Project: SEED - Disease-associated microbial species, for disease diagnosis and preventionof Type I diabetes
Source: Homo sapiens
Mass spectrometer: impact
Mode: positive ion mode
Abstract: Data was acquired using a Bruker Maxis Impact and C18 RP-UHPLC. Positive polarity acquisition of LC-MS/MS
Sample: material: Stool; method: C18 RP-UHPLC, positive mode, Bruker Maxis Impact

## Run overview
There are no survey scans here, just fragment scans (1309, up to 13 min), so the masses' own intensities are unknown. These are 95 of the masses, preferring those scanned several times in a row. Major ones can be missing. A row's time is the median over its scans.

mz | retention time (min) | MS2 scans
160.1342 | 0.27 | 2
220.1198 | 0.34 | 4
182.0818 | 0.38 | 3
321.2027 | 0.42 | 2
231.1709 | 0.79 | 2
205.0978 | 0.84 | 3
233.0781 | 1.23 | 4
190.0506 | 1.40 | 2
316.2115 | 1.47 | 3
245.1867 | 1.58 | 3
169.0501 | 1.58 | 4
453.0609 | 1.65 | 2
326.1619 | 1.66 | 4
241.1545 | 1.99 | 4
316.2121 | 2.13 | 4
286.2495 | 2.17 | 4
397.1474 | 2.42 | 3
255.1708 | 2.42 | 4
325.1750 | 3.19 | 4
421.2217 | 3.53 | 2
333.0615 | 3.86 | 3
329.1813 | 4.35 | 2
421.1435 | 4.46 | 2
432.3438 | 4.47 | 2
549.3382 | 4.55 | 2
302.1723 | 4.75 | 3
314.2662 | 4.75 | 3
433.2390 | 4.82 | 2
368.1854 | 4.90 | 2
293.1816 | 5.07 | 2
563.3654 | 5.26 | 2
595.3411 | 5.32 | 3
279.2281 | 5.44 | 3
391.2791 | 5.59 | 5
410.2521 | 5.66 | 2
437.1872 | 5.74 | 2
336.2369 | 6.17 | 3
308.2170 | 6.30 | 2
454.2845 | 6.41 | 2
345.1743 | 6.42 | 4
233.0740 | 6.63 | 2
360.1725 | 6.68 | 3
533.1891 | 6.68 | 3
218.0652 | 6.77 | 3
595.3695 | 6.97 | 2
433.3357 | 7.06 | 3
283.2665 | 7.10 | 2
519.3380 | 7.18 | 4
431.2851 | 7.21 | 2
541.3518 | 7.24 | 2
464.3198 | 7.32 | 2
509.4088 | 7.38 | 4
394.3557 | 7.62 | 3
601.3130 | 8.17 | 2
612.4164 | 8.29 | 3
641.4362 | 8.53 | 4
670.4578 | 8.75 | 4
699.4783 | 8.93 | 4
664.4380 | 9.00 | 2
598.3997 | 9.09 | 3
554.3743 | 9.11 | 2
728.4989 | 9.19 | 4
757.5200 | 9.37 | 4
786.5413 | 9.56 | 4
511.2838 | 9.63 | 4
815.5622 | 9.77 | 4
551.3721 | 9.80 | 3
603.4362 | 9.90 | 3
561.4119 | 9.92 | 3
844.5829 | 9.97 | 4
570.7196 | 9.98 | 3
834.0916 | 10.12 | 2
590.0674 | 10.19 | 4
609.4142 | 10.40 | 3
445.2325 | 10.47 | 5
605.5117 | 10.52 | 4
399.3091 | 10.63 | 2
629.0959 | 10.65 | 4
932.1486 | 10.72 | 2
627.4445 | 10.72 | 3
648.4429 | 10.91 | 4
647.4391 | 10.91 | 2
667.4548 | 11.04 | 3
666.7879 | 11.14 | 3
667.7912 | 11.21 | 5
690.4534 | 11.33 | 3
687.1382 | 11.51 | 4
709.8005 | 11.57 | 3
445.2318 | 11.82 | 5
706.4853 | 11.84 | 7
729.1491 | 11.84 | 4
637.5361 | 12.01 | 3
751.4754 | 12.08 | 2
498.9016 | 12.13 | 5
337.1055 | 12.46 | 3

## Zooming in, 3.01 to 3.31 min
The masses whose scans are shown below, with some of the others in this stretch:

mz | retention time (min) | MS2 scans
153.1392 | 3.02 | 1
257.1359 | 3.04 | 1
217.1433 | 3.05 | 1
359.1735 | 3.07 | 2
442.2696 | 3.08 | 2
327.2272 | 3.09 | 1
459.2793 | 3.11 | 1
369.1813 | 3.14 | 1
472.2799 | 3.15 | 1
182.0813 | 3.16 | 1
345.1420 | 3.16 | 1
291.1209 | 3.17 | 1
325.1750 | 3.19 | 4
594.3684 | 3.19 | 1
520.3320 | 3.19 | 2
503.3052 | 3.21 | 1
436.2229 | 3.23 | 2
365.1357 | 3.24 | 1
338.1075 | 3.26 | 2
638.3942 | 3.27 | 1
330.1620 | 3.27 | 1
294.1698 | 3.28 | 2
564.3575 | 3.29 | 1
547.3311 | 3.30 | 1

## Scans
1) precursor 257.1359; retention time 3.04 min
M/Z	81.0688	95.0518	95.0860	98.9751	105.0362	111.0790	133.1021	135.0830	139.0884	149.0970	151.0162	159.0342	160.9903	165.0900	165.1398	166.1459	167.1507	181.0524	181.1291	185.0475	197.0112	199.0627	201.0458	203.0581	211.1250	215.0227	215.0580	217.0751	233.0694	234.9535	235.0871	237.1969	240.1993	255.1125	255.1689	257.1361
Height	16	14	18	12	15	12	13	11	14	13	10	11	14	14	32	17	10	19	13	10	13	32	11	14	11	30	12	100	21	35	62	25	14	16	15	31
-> Neutral losses: C6H10O4 to 111.0790. By mass alone: 165.1398 C10H17N2+.

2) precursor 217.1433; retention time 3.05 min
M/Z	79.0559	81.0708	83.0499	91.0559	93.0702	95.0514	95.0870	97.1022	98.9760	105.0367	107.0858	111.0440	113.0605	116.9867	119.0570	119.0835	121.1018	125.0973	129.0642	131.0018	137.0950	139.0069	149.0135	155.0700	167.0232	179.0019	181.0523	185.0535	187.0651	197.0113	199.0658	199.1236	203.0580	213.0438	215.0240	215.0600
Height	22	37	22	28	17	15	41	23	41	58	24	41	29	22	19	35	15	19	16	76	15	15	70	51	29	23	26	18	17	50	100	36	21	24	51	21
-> Best ion formula, uncertain: C11H21O4+. Some main peaks are unassigned, so the spectrum may be mixed.

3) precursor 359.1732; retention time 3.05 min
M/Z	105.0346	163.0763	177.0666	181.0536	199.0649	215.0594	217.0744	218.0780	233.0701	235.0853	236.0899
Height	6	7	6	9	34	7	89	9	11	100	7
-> Ranked ion formulas (unconfirmed): C18H23N4O4+, score 0.36; C15H27N4O4S+, score 0.14.

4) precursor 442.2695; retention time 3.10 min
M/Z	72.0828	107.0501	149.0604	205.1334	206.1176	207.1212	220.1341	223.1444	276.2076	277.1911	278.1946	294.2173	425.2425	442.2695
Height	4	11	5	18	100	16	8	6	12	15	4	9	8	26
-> Ion C25H36N3O4+, likely [M+H]+ of C25H35N3O4; structure open.
Peak assignments:
  442.2695 precursor
  425.2425 C25H33N2O4+ (NH3 lost)
  294.2173 C16H28N3O2+
  277.1911 C16H25N2O2+
  276.2076 C16H26N3O+
  223.1444 C12H19N2O2+
  220.1341 C13H18NO2+
  206.1176 C12H16NO2+
  205.1334 C12H17N2O+
  149.0604 C9H9O2+
  107.0501 C7H7O+
  72.0828 C4H10N+
Candidates for C25H35N3O4 [M+H]+, with the chance of each:
  NCCCCN(CCCNC(=O)CCc1ccc(O)cc1)C(=O)CCc1ccc(O)cc1 (in silico), p=0.11
  O=C(CCc1ccc(O)cc1)NCCCCNCCCNC(=O)CCc1ccc(O)cc1 (in silico), p=0.05
  none of these, p=0.84

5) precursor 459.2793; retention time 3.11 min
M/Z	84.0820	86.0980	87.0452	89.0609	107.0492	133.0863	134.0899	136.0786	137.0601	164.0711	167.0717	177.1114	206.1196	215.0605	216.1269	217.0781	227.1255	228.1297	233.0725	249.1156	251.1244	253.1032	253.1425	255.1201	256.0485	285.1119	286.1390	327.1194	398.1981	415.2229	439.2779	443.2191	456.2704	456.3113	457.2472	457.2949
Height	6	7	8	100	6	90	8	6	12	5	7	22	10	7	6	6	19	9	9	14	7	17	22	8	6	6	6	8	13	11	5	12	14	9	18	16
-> [M+H]+ of C20H42O11, probably decaethylene glycol, OCCOCCOCCOCCOCCOCCOCCOCCOCCOCCO.
Peak assignments:
  415.2229 C17H35O11+ (C3H8 lost)
  249.1156 C14H17O4+
  227.1255 C12H19O4+
  177.1114 C8H17O4+ from *CCOCCOCCOCCO
  167.0717 C9H11O3+
  137.0601 C8H9O2+
  133.0863 C6H13O3+ from *CCOCCOCCO
  107.0492 C7H7O+
  89.0609 C4H9O2+ from *CCOCCO
  87.0452 C4H7O2+
Candidates for C20H42O11 [M+H]+, with the chance of each:
  decaethylene glycol, OCCOCCOCCOCCOCCOCCOCCOCCOCCOCCO, p=0.82
  none of these, p=0.18

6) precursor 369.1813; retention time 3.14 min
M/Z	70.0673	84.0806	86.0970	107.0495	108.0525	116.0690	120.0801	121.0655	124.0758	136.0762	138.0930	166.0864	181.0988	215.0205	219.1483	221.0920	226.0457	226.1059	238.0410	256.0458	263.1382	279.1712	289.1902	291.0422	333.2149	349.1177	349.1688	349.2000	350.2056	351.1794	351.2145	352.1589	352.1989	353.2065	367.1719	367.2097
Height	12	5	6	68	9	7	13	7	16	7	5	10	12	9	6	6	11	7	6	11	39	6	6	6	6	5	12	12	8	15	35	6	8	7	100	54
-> Best ion formula, uncertain: C21H25N2O4+.

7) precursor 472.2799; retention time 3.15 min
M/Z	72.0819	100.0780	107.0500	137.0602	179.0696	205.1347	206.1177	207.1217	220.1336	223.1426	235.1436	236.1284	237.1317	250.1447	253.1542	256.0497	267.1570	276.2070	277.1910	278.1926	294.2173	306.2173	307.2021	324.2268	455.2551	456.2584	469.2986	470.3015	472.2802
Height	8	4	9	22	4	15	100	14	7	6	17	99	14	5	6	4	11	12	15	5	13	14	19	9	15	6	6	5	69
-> Best ion formula, uncertain: C26H38N3O5+.
Peak assignments:
  472.2802 precursor
  455.2551 C26H35N2O5+ (NH3 lost)
  324.2268 C17H30N3O3+
  307.2021 C17H27N2O3+
  306.2173 C17H28N3O2+
  294.2173 C16H28N3O2+
  277.1910 C16H25N2O2+
  276.2070 C16H26N3O+
  267.1570 C15H23O4+
  253.1542 C13H21N2O3+
  250.1447 C14H20NO3+
  236.1284 C13H18NO3+
  235.1436 C13H19N2O2+
  223.1426 C12H19N2O2+
  220.1336 C13H18NO2+
  206.1177 C12H16NO2+
  205.1347 C12H17N2O+
  179.0696 C10H11O3+
  137.0602 C8H9O2+
  107.0500 C7H7O+
  72.0819 C4H10N+
Candidates for C26H37N3O5 [M+H]+, with the chance of each:
  COc1cc(CCC(=O)NCCCN(CCCCN)C(=O)CCc2ccc(O)cc2)ccc1O (in silico), p=0.07
  COc1cc(CCC(=O)NCCCCNCCCNC(=O)CCc2ccc(O)cc2)ccc1O (in silico), p=0.03
  none of these, p=0.90

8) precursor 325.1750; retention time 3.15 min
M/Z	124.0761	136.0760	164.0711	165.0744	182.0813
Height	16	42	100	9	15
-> Best ion formula, uncertain: C16H25N2O5+. This spectrum alone may not be enough to confirm it.
Peak assignments:
  182.0813 C9H12NO3+
  164.0711 C9H10NO2+
  136.0760 C8H10NO+
  124.0761 C7H10NO+

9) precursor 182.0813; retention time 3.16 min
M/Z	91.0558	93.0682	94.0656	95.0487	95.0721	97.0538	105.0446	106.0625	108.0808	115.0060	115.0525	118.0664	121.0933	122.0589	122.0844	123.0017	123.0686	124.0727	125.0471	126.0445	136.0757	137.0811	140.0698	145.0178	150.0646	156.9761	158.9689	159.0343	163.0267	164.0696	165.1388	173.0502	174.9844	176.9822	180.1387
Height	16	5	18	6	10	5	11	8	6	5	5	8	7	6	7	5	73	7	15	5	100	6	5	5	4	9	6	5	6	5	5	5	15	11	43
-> Ion C9H12NO3+, likely [M+H]+ of C9H11NO3; structure open.
Peak assignments:
  164.0696 C9H10NO2+ (H2O lost)
  140.0698 C7H10NO2+ (C2H2O lost)
  136.0757 C8H10NO+ (CH2O2 lost)
  122.0589 C7H8NO+ (C2H4O2 lost)
  118.0664 C8H8N+ (CH2O2 + H2O lost)
  108.0808 C7H10N+ (C2H2O3 lost)
  95.0487 C6H7O+ (C3H5NO2 lost)
  94.0656 C6H8N+ (C3H4O3 lost)
  93.0682 C7H9+ (C2H3NO3 lost)
  91.0558 C7H7+ (C2H5NO3 lost)

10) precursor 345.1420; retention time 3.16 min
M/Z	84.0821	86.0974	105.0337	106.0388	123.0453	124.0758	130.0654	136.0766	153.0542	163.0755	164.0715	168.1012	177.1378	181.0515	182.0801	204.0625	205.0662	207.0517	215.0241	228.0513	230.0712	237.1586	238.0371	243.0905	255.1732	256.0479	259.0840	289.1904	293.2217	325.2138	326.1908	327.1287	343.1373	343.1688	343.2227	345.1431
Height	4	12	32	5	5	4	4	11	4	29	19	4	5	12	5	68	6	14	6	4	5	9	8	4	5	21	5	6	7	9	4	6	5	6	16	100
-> By mass alone: 86.0974 C5H12N+, 84.0821 C5H10N+. Often a marker: 86.0974 (leucine or isoleucine immonium); isomers are possible. Ranked ion formulas (unconfirmed): C13H21N4O7+, score 0.21.

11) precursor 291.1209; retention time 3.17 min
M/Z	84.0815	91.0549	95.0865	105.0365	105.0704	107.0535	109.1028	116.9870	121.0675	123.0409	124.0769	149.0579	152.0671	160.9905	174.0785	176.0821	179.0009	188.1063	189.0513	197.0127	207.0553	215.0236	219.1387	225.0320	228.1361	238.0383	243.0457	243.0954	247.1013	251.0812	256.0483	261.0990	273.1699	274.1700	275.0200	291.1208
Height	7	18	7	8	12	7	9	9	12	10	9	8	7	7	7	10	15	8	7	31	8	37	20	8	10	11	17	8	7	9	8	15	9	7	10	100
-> By mass alone: 109.1028 C8H13+, 95.0865 C7H11+, 84.0815 C5H10N+. Often a marker: 84.0815 (lysine or pipecolate immonium); isomers are possible.

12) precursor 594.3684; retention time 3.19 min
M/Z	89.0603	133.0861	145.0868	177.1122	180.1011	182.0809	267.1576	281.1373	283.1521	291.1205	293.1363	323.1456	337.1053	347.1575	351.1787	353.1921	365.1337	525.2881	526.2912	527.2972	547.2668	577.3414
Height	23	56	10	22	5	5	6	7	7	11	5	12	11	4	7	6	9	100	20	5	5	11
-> Ion C25H56NO14+, likely [M+NH4]+ of C25H52O14; structure open.

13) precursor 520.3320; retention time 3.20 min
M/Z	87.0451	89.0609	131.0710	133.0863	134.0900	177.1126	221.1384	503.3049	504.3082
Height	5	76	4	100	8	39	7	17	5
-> C22H46O12, seen as [M+NH4]+. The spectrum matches undecaethylene glycol, OCCOCCOCCOCCOCCOCCOCCOCCOCCOCCOCCO (MSI level 2). A positional isomer or stereoisomer could give the same spectrum.
Peak assignments:
  503.3049 C22H47O12+ (NH3 lost)
  221.1384 C10H21O5+ from *CCOCCOCCOCCOCCO
  177.1126 C8H17O4+ from *CCOCCOCCOCCO
  133.0863 C6H13O3+ from *CCOCCOCCO
  131.0710 C6H11O3+
  89.0609 C4H9O2+ from *CCOCCO
  87.0451 C4H7O2+

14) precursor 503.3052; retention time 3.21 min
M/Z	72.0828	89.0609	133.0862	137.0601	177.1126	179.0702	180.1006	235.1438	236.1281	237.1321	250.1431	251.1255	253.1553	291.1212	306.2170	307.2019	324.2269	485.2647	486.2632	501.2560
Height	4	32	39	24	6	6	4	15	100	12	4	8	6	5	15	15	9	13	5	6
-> Comes out with scan 13, and the two masses fit one molecule, C22H46O12, as [M+NH4]+ there and [M+H]+ here. [M+H]+ of C22H46O12, probably undecaethylene glycol, OCCOCCOCCOCCOCCOCCOCCOCCOCCOCCOCCO.
Peak assignments:
  251.1255 C14H19O4+
  179.0702 C10H11O3+
  177.1126 C8H17O4+ from *CCOCCOCCOCCO
  137.0601 C8H9O2+
  133.0862 C6H13O3+ from *CCOCCOCCO
  89.0609 C4H9O2+ from *CCOCCO
Candidates for C22H46O12 [M+H]+, with the chance of each:
  undecaethylene glycol, OCCOCCOCCOCCOCCOCCOCCOCCOCCOCCOCCO, p=0.85
  none of these, p=0.15

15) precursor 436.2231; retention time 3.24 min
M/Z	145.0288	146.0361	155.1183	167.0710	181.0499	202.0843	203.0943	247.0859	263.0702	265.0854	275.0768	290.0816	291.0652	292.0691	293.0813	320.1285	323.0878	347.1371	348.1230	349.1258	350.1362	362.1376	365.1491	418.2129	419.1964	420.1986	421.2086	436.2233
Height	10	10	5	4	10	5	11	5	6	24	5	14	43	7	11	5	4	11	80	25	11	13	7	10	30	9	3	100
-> Ion C25H30N3O4+, likely [M+H]+ of C25H29N3O4; structure open.
Peak assignments:
  436.2233 precursor
  419.1964 C25H27N2O4+ (NH3 lost)
  418.2129 C25H28N3O3+ (H2O lost)
  365.1491 C21H21N2O4+ (C4H9N lost)
  362.1376 C22H20NO4+ (C3H10N2 lost)
  350.1362 C21H20NO4+ (C4H10N2 lost)
  348.1230 C21H18NO4+ (C4H12N2 lost)
  347.1371 C21H19N2O3+ (C4H11NO lost)
  320.1285 C20H18NO3+
  293.0813 C18H13O4+
  291.0652 C18H11O4+
  290.0816 C18H12NO3+
  265.0854 C17H13O3+
  263.0702 C17H11O3+
  247.0859 C16H11N2O+
  181.0499 C9H9O4+
  167.0710 C9H11O3+
  155.1183 C8H15N2O+
  146.0361 C7H4N3O+
  145.0288 C9H5O2+
Candidates for C25H29N3O4 [M+H]+, with the chance of each:
  Cadabicine, O=C1C=Cc2ccc(O)c(c2)Oc2ccc(cc2)C=CC(=O)NCCCNCCCCN1, p=0.28
  O=C1C=Cc2ccc(cc2)Oc2cc(ccc2O)C=CC(=O)NCCCNCCCCN1 (in silico), p=0.08
  none of these, p=0.64

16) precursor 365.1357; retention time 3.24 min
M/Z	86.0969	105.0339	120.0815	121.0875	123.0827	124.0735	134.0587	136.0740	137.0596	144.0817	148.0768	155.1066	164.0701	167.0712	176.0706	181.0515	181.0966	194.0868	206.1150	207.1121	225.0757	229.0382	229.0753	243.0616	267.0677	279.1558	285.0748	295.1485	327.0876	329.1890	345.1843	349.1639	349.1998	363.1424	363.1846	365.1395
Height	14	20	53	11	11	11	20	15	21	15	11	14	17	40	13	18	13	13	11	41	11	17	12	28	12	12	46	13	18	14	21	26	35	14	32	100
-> By mass alone: 120.0815 C8H10N+, 86.0969 C5H12N+. Often a marker: 120.0815 (phenylalanine immonium), 86.0969 (leucine or isoleucine immonium); isomers are possible. Ranked ion formulas (unconfirmed): C17H21N2O7+, score 0.15.

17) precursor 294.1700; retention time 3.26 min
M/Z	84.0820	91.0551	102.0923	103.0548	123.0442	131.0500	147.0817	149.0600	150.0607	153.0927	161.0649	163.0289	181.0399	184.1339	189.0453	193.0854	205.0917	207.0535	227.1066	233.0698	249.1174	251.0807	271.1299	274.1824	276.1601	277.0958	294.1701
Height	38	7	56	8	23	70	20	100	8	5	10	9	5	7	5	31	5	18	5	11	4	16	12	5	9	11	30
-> Composition C16H24NO4+; not identified further.
Peak assignments:
  294.1701 precursor
  276.1601 C16H22NO3+ (H2O lost)
  227.1066 C15H15O2+
  193.0854 C11H13O3+
  184.1339 C10H18NO2+
  153.0927 C9H13O2+
  149.0600 C9H9O2+
  147.0817 C10H11O+
  131.0500 C9H7O+
  123.0442 C7H7O2+
  103.0548 C8H7+
  102.0923 C5H12NO+
  91.0551 C7H7+
  84.0820 C5H10N+

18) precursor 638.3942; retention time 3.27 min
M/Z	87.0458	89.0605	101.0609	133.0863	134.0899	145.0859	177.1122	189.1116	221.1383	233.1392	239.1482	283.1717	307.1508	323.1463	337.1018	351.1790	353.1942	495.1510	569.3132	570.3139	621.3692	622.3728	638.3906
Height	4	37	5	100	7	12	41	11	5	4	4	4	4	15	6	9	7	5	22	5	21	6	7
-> Neutral losses: NH3 to 621.3692. By mass alone: 89.0605 C4H9O2+. Often a marker: 89.0605 (polyethylene glycol unit); isomers are possible. Ranked ion formulas (unconfirmed): C34H56NO10+, score 0.35. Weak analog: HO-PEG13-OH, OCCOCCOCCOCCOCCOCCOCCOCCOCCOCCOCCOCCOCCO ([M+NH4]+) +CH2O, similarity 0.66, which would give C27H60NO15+.

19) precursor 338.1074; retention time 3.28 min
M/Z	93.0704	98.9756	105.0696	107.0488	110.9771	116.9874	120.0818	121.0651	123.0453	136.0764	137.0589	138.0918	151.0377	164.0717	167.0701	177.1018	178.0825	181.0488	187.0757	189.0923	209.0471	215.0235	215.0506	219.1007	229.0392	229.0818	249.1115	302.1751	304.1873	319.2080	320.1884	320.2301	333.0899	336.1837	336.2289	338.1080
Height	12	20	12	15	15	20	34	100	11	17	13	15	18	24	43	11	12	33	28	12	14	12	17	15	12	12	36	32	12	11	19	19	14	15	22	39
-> Ranked ion formulas (unconfirmed): C16H20NO5S+, score 0.22.

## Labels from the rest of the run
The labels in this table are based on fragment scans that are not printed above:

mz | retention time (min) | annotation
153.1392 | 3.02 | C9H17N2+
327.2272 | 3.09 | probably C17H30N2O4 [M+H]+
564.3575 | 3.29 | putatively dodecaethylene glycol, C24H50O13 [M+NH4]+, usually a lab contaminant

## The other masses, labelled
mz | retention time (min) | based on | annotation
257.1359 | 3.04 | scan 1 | unassigned
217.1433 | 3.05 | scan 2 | tentatively C11H21O4+ (the spectrum may be mixed)
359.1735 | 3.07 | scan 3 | unassigned
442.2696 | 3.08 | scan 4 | probably C25H35N3O4 [M+H]+
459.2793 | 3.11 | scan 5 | likely decaethylene glycol, C20H42O11 [M+H]+, usually a lab contaminant
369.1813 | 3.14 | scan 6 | tentatively C21H25N2O4+
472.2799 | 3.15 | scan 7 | tentatively C26H38N3O5+
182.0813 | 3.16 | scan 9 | probably C9H11NO3 [M+H]+
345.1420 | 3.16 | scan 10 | unassigned
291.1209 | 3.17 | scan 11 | unassigned
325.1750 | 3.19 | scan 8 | tentatively C16H25N2O5+
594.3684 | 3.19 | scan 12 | probably C25H52O14 [M+NH4]+
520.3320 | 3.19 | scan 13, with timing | probably [M+NH4]+ of the molecule that gives 503.3052 (likely undecaethylene glycol), usually a lab contaminant
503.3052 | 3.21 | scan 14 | likely undecaethylene glycol, C22H46O12 [M+H]+, usually a lab contaminant
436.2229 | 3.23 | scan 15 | probably C25H29N3O4 [M+H]+
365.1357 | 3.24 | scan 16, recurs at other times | unassigned (perhaps background, or a peak's tail)
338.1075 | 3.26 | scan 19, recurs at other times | unassigned (perhaps background, or a peak's tail)
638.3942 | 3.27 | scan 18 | unassigned
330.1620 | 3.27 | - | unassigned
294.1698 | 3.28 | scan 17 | C16H24NO4+
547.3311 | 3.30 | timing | probably [M+H]+ of the molecule that gives 564.3575 (putatively dodecaethylene glycol), usually a lab contaminant

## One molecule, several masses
- At 3.21 min, 2 masses probably come from one molecule, likely undecaethylene glycol (C22H46O12), usually a lab contaminant: 503.3052 [M+H]+ and 520.3320 [M+NH4]+.
- At 3.29 min, 2 masses probably come from one molecule, putatively dodecaethylene glycol (C24H50O13), usually a lab contaminant: 564.3575 [M+NH4]+ and 547.3311 [M+H]+.